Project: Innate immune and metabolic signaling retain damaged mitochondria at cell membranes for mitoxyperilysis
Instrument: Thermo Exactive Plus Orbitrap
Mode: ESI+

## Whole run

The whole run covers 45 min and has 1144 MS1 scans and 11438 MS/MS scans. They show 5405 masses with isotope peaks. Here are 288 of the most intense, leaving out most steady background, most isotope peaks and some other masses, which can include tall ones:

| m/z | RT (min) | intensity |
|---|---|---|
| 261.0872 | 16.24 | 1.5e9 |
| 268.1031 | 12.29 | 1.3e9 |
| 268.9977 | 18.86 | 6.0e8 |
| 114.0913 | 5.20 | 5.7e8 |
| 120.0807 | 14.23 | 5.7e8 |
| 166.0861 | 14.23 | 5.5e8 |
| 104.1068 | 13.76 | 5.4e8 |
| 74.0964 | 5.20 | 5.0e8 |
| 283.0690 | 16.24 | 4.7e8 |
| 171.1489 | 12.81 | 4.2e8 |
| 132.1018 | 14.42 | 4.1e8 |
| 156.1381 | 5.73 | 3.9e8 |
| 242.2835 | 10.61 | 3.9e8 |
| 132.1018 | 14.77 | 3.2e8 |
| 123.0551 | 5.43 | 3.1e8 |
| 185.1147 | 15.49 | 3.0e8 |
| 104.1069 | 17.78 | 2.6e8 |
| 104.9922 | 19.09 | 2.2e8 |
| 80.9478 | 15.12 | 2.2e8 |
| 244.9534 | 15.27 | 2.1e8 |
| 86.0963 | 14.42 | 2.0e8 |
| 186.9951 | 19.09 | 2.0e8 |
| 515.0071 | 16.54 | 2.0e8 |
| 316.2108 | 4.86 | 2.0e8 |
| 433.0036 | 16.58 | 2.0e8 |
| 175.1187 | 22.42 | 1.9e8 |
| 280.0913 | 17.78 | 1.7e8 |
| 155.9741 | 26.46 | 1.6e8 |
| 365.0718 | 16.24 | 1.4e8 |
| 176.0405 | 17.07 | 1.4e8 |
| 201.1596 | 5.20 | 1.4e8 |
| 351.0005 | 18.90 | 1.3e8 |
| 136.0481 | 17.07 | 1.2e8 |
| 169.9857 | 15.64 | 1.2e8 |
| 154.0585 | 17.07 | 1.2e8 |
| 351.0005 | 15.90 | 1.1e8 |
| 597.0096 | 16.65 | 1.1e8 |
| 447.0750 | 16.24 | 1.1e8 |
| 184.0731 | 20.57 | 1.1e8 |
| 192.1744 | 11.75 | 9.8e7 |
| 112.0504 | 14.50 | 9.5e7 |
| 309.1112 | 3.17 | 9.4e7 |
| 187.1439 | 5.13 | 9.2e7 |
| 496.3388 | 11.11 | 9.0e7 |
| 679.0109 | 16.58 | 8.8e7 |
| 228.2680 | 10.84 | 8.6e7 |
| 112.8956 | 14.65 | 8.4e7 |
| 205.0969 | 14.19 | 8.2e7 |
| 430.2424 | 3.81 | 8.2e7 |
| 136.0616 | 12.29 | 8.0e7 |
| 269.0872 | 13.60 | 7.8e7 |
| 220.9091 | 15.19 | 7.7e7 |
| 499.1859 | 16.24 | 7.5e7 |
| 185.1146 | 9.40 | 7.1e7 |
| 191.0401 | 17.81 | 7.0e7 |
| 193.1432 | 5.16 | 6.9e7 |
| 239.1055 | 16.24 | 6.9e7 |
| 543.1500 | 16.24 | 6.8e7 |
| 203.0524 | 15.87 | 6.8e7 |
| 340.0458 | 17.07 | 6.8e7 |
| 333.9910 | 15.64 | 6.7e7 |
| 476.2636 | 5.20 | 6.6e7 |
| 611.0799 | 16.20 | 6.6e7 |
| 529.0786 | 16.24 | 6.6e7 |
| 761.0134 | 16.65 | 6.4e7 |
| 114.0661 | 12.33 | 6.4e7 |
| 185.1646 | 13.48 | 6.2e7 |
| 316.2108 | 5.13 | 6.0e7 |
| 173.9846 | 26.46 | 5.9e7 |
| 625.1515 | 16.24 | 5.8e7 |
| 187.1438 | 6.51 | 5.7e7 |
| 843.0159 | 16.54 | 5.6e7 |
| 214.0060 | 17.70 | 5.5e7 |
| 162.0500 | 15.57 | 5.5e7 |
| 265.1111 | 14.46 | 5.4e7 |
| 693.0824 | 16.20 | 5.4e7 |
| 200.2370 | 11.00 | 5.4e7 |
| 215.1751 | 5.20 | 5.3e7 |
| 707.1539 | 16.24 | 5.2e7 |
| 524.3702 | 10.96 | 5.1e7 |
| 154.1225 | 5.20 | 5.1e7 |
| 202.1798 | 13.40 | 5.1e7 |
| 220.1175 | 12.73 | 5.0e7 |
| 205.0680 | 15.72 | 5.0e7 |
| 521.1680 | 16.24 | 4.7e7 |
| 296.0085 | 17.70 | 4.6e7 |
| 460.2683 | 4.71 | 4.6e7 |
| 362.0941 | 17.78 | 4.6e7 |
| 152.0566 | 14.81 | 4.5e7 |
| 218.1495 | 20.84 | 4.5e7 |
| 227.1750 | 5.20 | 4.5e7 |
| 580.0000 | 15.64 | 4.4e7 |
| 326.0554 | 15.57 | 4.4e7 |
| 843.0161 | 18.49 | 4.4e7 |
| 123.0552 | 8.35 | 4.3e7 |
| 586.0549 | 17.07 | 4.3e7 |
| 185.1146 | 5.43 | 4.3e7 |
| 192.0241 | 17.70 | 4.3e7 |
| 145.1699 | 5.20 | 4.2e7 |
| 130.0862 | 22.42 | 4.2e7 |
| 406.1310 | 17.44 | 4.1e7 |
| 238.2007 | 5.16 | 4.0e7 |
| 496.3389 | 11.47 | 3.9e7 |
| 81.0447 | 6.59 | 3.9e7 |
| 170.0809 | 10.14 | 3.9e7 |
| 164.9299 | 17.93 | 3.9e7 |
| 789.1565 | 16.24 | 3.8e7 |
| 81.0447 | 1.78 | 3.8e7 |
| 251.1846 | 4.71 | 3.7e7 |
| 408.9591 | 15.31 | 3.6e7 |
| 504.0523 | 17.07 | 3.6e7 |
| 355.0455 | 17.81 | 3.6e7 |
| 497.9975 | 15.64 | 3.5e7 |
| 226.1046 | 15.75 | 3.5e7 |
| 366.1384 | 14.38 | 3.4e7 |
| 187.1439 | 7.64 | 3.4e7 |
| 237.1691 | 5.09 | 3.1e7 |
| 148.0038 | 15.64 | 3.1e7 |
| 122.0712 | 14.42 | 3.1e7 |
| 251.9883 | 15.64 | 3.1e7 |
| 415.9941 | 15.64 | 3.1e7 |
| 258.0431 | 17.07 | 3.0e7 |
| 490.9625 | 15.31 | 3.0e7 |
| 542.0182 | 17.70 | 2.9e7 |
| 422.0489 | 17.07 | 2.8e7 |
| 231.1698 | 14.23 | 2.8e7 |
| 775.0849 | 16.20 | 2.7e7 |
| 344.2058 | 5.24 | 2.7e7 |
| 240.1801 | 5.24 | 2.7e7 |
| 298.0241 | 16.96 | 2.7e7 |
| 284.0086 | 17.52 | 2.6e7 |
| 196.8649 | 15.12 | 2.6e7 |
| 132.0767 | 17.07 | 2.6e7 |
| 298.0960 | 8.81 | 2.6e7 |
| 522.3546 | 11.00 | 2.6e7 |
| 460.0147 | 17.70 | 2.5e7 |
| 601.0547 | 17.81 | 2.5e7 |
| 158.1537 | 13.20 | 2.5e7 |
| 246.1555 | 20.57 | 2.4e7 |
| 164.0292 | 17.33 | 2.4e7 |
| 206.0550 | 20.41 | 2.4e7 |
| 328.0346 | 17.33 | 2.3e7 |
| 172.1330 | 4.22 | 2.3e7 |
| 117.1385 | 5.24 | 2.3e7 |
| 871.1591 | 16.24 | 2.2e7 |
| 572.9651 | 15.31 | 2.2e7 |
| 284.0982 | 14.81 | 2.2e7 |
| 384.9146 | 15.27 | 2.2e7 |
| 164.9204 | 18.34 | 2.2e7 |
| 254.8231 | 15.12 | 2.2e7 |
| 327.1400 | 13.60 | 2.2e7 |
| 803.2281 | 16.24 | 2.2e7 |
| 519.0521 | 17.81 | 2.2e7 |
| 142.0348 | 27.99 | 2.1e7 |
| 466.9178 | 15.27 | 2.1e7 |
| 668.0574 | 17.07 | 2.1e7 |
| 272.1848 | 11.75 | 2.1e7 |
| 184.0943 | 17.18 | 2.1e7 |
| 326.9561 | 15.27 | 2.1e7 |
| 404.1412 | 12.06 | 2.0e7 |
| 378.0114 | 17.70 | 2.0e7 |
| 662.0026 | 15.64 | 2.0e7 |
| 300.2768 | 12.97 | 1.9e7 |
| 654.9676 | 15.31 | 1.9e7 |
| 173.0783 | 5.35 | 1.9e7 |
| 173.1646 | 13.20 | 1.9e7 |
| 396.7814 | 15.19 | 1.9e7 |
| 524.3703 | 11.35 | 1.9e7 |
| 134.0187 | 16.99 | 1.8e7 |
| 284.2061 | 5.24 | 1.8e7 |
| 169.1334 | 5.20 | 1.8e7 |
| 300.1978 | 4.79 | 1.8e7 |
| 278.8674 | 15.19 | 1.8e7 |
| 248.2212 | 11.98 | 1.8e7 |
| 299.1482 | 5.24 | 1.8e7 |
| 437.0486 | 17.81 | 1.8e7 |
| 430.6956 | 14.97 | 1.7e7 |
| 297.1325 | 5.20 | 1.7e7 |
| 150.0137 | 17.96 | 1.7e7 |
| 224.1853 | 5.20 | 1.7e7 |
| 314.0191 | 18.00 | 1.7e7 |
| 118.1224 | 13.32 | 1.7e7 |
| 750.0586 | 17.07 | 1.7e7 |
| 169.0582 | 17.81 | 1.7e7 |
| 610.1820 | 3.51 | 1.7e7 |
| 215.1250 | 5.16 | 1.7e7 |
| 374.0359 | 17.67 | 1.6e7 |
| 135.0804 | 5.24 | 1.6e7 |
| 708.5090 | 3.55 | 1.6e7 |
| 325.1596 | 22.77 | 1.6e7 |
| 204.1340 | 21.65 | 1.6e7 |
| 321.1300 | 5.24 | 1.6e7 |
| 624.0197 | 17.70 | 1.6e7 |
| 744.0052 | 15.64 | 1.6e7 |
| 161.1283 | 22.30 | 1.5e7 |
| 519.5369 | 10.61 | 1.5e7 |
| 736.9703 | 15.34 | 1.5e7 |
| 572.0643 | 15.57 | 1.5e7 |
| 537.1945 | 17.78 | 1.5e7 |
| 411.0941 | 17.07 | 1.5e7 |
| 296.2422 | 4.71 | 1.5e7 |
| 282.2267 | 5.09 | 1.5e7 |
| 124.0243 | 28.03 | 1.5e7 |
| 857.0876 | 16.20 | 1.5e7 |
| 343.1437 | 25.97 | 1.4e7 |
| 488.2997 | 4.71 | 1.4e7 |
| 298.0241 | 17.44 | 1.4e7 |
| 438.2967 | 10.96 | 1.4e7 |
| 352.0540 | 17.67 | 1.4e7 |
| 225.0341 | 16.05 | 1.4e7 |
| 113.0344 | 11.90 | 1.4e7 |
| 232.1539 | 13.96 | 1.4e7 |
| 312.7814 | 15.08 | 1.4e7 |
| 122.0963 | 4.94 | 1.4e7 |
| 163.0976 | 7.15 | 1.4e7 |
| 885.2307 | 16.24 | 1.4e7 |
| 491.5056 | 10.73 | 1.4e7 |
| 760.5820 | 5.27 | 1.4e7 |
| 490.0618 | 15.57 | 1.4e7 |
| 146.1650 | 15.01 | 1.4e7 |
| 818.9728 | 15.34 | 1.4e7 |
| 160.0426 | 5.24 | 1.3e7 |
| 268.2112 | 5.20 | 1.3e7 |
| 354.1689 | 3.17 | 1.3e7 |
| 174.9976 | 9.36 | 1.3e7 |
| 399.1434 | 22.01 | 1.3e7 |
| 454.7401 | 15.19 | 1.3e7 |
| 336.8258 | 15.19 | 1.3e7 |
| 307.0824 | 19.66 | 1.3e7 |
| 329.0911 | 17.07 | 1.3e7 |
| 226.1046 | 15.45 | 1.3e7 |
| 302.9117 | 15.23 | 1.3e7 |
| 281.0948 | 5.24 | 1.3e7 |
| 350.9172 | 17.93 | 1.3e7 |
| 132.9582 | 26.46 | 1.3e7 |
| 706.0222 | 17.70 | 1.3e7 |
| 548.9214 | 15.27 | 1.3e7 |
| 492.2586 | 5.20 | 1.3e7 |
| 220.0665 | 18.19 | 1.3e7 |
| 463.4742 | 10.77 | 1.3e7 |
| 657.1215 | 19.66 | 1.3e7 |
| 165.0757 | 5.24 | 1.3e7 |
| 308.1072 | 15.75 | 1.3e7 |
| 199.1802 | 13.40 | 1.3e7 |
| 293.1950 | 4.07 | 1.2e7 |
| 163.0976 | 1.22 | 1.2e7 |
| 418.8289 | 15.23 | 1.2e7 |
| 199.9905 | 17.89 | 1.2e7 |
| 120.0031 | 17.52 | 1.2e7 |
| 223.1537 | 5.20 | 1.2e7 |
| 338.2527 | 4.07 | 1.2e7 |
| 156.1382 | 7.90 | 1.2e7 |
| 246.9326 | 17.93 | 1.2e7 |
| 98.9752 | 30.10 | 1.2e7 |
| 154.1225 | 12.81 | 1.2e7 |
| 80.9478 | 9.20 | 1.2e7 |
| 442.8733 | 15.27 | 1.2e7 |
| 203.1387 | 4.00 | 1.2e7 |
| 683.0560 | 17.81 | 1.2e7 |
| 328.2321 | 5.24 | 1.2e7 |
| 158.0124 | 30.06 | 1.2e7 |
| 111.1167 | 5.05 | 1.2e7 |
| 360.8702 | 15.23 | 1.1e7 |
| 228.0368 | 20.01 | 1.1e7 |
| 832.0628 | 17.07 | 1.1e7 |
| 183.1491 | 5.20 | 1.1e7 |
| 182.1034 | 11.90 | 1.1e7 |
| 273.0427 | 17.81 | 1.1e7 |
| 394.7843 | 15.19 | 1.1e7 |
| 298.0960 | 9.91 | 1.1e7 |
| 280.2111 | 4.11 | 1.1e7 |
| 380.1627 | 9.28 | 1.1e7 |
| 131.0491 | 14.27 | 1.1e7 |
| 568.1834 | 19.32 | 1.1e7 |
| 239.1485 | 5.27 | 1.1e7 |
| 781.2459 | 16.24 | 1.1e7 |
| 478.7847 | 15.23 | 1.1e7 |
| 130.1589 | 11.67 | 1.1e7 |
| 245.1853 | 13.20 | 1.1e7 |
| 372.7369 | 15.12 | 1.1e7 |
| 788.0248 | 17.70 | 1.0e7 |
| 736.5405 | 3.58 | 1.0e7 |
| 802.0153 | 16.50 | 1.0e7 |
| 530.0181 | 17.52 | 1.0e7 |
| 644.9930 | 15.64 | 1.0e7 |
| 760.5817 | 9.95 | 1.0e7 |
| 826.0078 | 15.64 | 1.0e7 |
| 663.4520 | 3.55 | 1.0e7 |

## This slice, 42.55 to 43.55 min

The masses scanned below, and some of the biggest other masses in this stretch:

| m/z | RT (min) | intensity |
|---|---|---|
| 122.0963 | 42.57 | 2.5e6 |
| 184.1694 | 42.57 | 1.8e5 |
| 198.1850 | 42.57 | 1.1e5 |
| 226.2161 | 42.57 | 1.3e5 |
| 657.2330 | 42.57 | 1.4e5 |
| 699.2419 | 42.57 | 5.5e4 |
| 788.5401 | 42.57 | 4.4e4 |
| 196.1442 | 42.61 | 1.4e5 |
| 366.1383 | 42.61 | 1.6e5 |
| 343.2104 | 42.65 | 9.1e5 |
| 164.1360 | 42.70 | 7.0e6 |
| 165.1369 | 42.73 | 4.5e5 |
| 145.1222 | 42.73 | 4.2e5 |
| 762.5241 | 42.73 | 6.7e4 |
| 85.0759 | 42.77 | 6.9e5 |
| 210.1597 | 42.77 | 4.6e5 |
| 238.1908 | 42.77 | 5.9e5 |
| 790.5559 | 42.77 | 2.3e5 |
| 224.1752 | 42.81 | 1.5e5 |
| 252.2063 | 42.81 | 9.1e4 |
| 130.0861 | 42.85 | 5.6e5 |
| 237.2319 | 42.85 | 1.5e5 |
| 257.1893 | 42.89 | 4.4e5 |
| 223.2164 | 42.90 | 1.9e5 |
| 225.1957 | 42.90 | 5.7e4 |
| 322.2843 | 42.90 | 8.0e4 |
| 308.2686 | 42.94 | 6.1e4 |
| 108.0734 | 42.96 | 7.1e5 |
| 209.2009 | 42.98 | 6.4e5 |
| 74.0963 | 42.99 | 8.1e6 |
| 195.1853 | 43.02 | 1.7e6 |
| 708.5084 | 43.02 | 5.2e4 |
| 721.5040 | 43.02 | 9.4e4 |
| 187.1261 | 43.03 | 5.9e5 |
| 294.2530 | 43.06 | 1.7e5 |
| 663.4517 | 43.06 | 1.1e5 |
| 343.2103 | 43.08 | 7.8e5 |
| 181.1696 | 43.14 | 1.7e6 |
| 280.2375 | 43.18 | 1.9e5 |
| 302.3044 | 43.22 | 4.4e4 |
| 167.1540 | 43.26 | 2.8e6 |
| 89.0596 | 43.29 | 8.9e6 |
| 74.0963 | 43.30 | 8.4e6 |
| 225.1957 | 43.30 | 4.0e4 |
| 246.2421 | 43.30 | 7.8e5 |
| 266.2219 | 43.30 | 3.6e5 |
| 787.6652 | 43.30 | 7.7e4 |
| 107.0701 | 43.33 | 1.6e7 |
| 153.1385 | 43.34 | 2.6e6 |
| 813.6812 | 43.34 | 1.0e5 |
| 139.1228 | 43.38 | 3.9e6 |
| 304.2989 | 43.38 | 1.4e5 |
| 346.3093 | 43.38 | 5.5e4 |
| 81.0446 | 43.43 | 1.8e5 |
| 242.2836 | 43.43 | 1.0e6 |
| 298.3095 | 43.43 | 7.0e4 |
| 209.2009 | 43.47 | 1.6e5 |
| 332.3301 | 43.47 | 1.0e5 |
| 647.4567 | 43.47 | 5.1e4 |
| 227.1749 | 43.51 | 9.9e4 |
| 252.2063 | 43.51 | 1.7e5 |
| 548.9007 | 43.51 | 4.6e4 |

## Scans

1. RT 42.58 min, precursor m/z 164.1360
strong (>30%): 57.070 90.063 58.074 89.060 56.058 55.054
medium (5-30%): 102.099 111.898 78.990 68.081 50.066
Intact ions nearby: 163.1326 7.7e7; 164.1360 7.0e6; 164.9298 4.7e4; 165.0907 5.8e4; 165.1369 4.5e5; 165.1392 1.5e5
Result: No formula scored well. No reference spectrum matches.

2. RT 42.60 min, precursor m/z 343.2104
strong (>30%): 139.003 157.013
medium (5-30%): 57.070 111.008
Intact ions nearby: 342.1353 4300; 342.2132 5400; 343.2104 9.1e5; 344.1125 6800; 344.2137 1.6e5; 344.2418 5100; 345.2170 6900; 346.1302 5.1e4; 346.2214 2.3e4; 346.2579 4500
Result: [M+H]+ of C18H30O6; a weak lead is tributyl (Z)-prop-1-ene-1,2,3-tricarboxylate, CCCCOC(=O)C=C(CC(=O)OCCCC)C(=O)OCCCC or something close to it. (p = 0.53). Class: Carboxylic acids and derivatives.
Fragment ions:
  57.070 C4H9+
  111.008 C5H3O3+
  157.013 C6H5O5+

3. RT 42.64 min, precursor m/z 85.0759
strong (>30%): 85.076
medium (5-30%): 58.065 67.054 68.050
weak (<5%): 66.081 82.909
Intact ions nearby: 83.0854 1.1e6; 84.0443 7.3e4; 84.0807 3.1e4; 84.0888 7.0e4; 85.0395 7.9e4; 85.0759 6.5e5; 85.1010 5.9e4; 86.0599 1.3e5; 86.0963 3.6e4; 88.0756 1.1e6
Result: Likely formula C4H8N2 ([M+H]+, ion C4H9N2+).

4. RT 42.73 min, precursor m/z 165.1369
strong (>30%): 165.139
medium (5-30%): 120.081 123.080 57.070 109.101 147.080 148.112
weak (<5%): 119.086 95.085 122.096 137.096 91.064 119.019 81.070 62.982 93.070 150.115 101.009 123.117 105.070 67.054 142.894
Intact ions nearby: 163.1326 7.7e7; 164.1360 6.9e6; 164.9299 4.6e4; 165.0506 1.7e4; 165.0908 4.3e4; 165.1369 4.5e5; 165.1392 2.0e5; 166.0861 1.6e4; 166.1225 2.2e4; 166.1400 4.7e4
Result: Likely formula C10H16N2 ([M+H]+, ion C10H17N2+). (p = 0.72).
Fragment ions:
  57.070 C4H9+
  67.054 C5H7+ loss of C5H10N2
  81.070 C6H9+ loss of C4H8N2
  93.070 C7H9+ loss of C3H8N2
  95.085 C7H11+ loss of C3H6N2
  105.070 C8H9+ loss of C2H8N2
  109.101 C8H13+ loss of C2H4N2
  119.086 C9H11+ loss of CH6N2
  120.081 C8H10N+ loss of C2H7N
  122.096 C8H12N+ loss of C2H5N
  123.117 C9H15+ loss of CH2N2
  148.112 C10H14N+ loss of NH3
  150.115 C9H14N2+•
  165.139 precursor

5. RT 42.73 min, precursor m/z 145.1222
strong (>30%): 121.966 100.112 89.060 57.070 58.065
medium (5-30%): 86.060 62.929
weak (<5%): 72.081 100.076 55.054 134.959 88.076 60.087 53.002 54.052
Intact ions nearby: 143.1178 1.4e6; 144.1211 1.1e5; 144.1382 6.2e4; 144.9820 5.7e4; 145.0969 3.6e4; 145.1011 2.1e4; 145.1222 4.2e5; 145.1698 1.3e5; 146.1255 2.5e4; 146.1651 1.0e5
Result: Composition C8H17O2+; not identified further. A better scan would help confirm this. Some main peaks are unassigned, so the spectrum may be mixed.

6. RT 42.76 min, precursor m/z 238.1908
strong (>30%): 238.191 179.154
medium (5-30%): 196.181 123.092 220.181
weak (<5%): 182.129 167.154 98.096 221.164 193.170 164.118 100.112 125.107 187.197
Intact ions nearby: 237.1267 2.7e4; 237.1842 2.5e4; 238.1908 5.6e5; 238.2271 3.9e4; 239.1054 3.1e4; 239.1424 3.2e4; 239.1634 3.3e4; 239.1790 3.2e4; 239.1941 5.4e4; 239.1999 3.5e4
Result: Likely formula C13H23N3O ([M+H]+, ion C13H24N3O+). (p = 0.99).
Fragment ions:
  123.092 C7H11N2+
  167.154 C10H19N2+ loss of C3H5NO
  179.154 C11H19N2+ loss of C2H5NO
  182.129 C9H16N3O+ loss of C4H8
  196.181 C11H22N3+ loss of C2H2O
  220.181 C13H22N3+ loss of H2O
  238.191 precursor

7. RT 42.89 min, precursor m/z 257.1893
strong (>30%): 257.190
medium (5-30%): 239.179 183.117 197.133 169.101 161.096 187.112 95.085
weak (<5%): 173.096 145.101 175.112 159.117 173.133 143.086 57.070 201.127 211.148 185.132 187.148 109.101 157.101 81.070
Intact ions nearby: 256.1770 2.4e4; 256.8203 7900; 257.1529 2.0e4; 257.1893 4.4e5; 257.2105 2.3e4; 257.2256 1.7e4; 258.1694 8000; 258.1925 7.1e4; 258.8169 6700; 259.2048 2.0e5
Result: Composition C18H25O+; not identified further. (p = 0.99).
Fragment ions:
  57.070 C4H9+
  81.070 C6H9+
  95.085 C7H11+
  109.101 C8H13+
  143.086 C11H11+
  145.101 C11H13+
  157.101 C12H13+
  159.117 C12H15+ loss of C6H10O
  161.096 C11H13O+ loss of C7H12
  169.101 C13H13+ loss of C5H12O
  173.096 C12H13O+ loss of C6H12
  173.133 C13H17+ loss of C5H8O
  175.112 C12H15O+ loss of C6H10
  183.117 C14H15+ loss of C4H10O
  185.132 C14H17+ loss of C4H8O
  187.112 C13H15O+ loss of C5H10
  187.148 C14H19+ loss of C4H6O
  197.133 C15H17+ loss of C3H8O
  201.127 C14H17O+ loss of C4H8
  211.148 C16H19+ loss of C2H6O
  239.179 C18H23+ loss of H2O
  257.190 precursor

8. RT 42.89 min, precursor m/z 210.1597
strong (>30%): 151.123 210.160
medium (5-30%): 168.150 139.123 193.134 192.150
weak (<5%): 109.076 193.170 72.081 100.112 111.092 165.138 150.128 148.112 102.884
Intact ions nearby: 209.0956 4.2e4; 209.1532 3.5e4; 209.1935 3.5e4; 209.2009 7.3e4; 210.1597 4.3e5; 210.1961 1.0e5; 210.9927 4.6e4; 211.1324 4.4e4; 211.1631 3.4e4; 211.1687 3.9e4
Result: Likely formula C11H19N3O ([M+H]+, ion C11H20N3O+). (p = 0.87).
Fragment ions:
  109.076 C6H9N2+
  139.123 C8H15N2+ loss of C3H5NO
  151.123 C9H15N2+ loss of C2H5NO
  168.150 C9H18N3+ loss of C2H2O
  192.150 C11H18N3+ loss of H2O
  193.134 C11H17N2O+ loss of NH3
  210.160 precursor

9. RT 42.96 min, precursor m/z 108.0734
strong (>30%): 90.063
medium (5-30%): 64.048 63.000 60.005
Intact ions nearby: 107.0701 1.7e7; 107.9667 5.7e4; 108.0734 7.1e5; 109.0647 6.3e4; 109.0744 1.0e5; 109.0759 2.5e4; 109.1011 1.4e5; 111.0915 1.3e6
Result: Tentative composition C4H11O3+. What was isolated is the M+1 isotope of that ion.

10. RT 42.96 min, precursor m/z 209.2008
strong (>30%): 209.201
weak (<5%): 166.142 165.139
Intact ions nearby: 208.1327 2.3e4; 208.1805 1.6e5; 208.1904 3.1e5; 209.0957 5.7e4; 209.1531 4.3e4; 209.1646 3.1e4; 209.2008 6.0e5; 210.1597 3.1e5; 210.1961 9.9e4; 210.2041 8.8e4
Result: Tentative composition C13H25N2+. A better scan would help confirm this.

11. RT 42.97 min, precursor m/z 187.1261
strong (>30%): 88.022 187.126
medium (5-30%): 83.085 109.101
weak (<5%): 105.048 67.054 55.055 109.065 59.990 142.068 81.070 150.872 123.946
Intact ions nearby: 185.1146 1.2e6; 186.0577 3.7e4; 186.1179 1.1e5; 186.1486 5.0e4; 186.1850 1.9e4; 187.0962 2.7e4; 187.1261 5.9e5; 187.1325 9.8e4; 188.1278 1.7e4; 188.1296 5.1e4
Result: Likely 3-cyclohexyl-1,1-dimethylthiourea, CN(C)C(=S)NC1CCCCC1 (C9H18N2S, [M+H]+). (p = 0.74).
Fragment ions:
  83.085 C6H11+ (piece *C1CCCCC1)
  88.022 C3H6NS+ loss of C6H13N
  105.048 C3H9N2S+ loss of C6H10
  109.101 C8H13+ loss of CH6N2S
  187.126 precursor
Candidates for C9H18N2S [M+H]+, with the chance of each:
  3-cyclohexyl-1,1-dimethylthiourea, CN(C)C(=S)NC1CCCCC1 0.74
  none of these 0.26

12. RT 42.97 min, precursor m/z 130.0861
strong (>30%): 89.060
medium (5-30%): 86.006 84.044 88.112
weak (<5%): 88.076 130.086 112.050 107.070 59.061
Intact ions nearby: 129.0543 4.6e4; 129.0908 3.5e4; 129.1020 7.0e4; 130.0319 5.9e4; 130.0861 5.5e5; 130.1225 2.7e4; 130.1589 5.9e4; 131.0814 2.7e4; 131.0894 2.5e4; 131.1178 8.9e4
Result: Composition C6H12NO2+; not identified further. (p = 0.98).
Fragment ions:
  84.044 C4H6NO+ loss of C2H6O
  88.076 C4H10NO+ loss of C2H2O
  89.060 C4H9O2+ loss of C2H3N
  130.086 precursor

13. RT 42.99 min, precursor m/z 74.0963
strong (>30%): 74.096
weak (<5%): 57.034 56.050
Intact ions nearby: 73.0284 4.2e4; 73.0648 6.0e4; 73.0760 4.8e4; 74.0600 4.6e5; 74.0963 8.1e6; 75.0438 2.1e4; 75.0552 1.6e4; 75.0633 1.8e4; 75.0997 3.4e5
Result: Composition C4H12N+; not identified further.

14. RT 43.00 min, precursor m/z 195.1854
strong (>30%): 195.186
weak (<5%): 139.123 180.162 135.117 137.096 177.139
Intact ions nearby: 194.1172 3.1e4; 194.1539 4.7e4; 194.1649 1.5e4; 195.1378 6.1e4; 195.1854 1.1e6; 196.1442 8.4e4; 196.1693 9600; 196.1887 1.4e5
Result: Tentative composition C12H23N2+. (p = 0.75).
Fragment ions:
  135.117 C10H15+ loss of C2H8N2
  139.123 C8H15N2+ loss of C4H8
  195.186 precursor

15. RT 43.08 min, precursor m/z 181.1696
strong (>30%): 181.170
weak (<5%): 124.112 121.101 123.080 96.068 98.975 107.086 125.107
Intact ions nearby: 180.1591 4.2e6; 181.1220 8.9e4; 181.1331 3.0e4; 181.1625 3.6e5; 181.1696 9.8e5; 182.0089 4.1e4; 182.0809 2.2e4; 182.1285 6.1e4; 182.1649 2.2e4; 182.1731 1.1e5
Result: Tentative composition C11H21N2+. (p = 0.70).
Fragment ions:
  107.086 C8H11+ loss of C3H10N2
  121.101 C9H13+ loss of C2H8N2
  124.112 C8H14N+ loss of C3H7N
  125.107 C7H13N2+ loss of C4H8
  181.170 precursor

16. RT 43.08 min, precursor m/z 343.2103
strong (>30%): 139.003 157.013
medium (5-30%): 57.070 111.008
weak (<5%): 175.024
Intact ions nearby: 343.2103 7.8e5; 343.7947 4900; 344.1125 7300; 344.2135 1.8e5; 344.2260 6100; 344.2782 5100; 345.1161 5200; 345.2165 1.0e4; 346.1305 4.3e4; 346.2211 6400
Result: [M+H]+ of C18H30O6; a weak lead is tributyl (Z)-prop-1-ene-1,2,3-tricarboxylate, CCCCOC(=O)C=C(CC(=O)OCCCC)C(=O)OCCCC or something close to it. (p = 0.53). Class: Carboxylic acids and derivatives.
Fragment ions:
  57.070 C4H9+
  111.008 C5H3O3+
  157.013 C6H5O5+

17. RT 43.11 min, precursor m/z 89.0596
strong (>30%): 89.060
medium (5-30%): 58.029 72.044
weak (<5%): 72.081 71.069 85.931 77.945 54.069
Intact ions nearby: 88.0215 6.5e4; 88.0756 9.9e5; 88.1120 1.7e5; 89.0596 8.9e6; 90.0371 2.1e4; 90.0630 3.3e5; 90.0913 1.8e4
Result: Tentative composition C4H9O2+. May be an in-source fragment.

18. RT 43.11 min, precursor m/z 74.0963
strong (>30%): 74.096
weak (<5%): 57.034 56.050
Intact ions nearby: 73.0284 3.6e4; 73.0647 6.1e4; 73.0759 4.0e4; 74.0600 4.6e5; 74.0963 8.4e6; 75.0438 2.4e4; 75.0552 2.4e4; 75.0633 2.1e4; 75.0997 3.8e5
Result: Tentative composition C4H12N+.

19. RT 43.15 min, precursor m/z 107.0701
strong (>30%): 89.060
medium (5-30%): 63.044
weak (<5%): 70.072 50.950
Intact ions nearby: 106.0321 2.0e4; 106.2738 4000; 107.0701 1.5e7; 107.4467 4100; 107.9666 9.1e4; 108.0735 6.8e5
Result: Likely formula C4H10O3 ([M+H]+, ion C4H11O3+). (p = 0.77).
Fragment ions:
  63.044 C2H7O2+ loss of C2H4O
  89.060 C4H9O2+ loss of H2O
Candidates for C4H10O3 [M+H]+, with the chance of each:
  Diethylene glycol, OCCOCCO 0.39
  1,2,4-Butanetriol, OCCC(O)CO 0.19
  3-methoxypropane-1,2-diol, COCC(O)CO 0.09
  1-Deoxy-threitol, CC(O)C(O)CO 0.08
  none of these 0.25

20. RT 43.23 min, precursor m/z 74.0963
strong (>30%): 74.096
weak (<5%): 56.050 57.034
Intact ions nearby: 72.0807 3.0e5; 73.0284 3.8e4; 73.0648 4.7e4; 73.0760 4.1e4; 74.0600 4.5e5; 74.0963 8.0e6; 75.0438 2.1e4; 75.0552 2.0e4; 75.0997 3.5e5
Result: Composition C4H12N+; not identified further.

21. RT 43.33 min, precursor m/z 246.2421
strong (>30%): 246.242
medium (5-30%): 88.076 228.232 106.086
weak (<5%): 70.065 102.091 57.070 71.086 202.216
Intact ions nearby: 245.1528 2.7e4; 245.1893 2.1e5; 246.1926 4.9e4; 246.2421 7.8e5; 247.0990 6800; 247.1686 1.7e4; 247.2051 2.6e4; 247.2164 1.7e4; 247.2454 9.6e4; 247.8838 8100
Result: Composition C14H32NO2+; not identified further. (p = 1.00).
Fragment ions:
  57.070 C4H9+
  71.086 C5H11+
  202.216 C12H28NO+ loss of C2H4O
  228.232 C14H30NO+ loss of H2O
  246.242 precursor

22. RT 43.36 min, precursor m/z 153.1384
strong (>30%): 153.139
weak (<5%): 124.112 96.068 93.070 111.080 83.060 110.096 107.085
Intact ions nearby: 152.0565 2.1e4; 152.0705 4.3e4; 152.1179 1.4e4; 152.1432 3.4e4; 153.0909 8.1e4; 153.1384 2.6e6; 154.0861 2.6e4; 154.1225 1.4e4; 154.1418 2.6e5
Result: Composition C9H17N2+; not identified further. (p = 0.96).
Fragment ions:
  83.060 C4H7N2+ loss of C5H10
  93.070 C7H9+ loss of C2H8N2
  107.085 C8H11+ loss of CH6N2
  110.096 C7H12N+ loss of C2H5N
  124.112 C8H14N+ loss of CH3N
  153.139 precursor

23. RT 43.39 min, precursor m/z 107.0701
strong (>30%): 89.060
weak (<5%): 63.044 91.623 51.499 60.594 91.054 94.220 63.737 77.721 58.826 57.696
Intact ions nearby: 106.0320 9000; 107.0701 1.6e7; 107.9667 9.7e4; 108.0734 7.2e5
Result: Likely Diethylene glycol, OCCOCCO (C4H10O3, [M+H]+). (p = 0.71). Class: Organooxygen compounds.
Fragment ions:
  63.044 C2H7O2+ loss of C2H4O
  89.060 C4H9O2+ loss of H2O
Candidates for C4H10O3 [M+H]+, with the chance of each:
  Diethylene glycol, OCCOCCO 0.71
  none of these 0.29

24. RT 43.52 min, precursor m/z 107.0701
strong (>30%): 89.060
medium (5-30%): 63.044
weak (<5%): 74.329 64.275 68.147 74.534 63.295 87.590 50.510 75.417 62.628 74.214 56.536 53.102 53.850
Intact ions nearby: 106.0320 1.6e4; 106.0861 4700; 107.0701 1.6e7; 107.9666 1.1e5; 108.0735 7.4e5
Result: Likely Diethylene glycol, OCCOCCO (C4H10O3, [M+H]+). (p = 0.71). Class: Organooxygen compounds.
Fragment ions:
  63.044 C2H7O2+ loss of C2H4O
  89.060 C4H9O2+ loss of H2O
Candidates for C4H10O3 [M+H]+, with the chance of each:
  Diethylene glycol, OCCOCCO 0.71
  none of these 0.29

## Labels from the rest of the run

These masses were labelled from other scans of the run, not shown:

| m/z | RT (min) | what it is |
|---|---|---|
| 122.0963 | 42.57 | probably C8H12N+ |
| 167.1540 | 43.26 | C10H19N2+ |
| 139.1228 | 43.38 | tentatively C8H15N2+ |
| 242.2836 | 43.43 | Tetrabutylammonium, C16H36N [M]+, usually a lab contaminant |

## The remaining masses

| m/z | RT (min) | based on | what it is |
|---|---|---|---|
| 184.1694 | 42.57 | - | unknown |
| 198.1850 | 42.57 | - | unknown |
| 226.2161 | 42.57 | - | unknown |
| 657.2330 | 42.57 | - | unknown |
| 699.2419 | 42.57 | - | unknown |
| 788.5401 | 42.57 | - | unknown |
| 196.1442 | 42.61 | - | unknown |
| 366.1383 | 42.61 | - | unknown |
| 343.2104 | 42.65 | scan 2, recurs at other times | tentatively tributyl (Z)-prop-1-ene-1,2,3-tricarboxylate or an isomer, C18H30O6 [M+H]+, usually a lab contaminant (perhaps background, or a peak's tail) |
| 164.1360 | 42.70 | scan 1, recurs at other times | unknown (perhaps background, or a peak's tail) |
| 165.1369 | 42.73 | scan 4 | probably C10H16N2 [M+H]+ |
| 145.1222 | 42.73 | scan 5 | probably C8H17O2+ (the spectrum may be mixed) |
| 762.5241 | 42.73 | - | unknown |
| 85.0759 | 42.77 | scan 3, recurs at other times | probably C4H8N2 [M+H]+ (perhaps background, or a peak's tail) |
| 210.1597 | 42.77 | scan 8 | probably C11H19N3O [M+H]+ |
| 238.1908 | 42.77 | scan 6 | probably C13H23N3O [M+H]+ |
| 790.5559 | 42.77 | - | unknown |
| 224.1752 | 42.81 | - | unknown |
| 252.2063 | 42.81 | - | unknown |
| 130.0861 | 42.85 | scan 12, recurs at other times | C6H12NO2+ (perhaps background, or a peak's tail) |
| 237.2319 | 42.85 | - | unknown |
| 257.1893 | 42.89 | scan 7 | C18H25O+ |
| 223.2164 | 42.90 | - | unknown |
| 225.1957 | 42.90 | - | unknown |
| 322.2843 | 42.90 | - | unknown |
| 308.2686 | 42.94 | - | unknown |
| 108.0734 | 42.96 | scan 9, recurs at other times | perhaps an isotope peak of C4H11O3+ (perhaps background, or a peak's tail) |
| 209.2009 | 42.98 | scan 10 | tentatively C13H25N2+ |
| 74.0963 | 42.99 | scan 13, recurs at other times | probably C4H12N+ (perhaps background, or a peak's tail) |
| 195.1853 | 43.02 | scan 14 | tentatively C12H23N2+ |
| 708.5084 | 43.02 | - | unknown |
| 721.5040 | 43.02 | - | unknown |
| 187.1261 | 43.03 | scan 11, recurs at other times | likely 3-cyclohexyl-1,1-dimethylthiourea, C9H18N2S [M+H]+ (perhaps background, or a peak's tail) |
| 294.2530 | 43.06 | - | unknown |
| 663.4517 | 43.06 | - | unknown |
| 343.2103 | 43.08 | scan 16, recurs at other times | tentatively tributyl (Z)-prop-1-ene-1,2,3-tricarboxylate or an isomer, C18H30O6 [M+H]+, usually a lab contaminant (perhaps background, or a peak's tail) |
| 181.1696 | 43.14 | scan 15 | tentatively C11H21N2+ |
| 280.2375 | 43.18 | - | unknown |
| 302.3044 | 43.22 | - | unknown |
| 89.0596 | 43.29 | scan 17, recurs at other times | tentatively C4H9O2+ (perhaps background, or a peak's tail) |
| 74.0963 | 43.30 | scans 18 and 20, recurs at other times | tentatively C4H12N+ (perhaps background, or a peak's tail) |
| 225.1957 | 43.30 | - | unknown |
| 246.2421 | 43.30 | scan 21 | C14H32NO2+ |
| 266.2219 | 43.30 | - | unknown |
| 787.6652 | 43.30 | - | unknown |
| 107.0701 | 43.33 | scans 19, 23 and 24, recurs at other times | likely Diethylene glycol, C4H10O3 [M+H]+, usually a lab contaminant (perhaps background, or a peak's tail) |
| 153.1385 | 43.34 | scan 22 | C9H17N2+ |
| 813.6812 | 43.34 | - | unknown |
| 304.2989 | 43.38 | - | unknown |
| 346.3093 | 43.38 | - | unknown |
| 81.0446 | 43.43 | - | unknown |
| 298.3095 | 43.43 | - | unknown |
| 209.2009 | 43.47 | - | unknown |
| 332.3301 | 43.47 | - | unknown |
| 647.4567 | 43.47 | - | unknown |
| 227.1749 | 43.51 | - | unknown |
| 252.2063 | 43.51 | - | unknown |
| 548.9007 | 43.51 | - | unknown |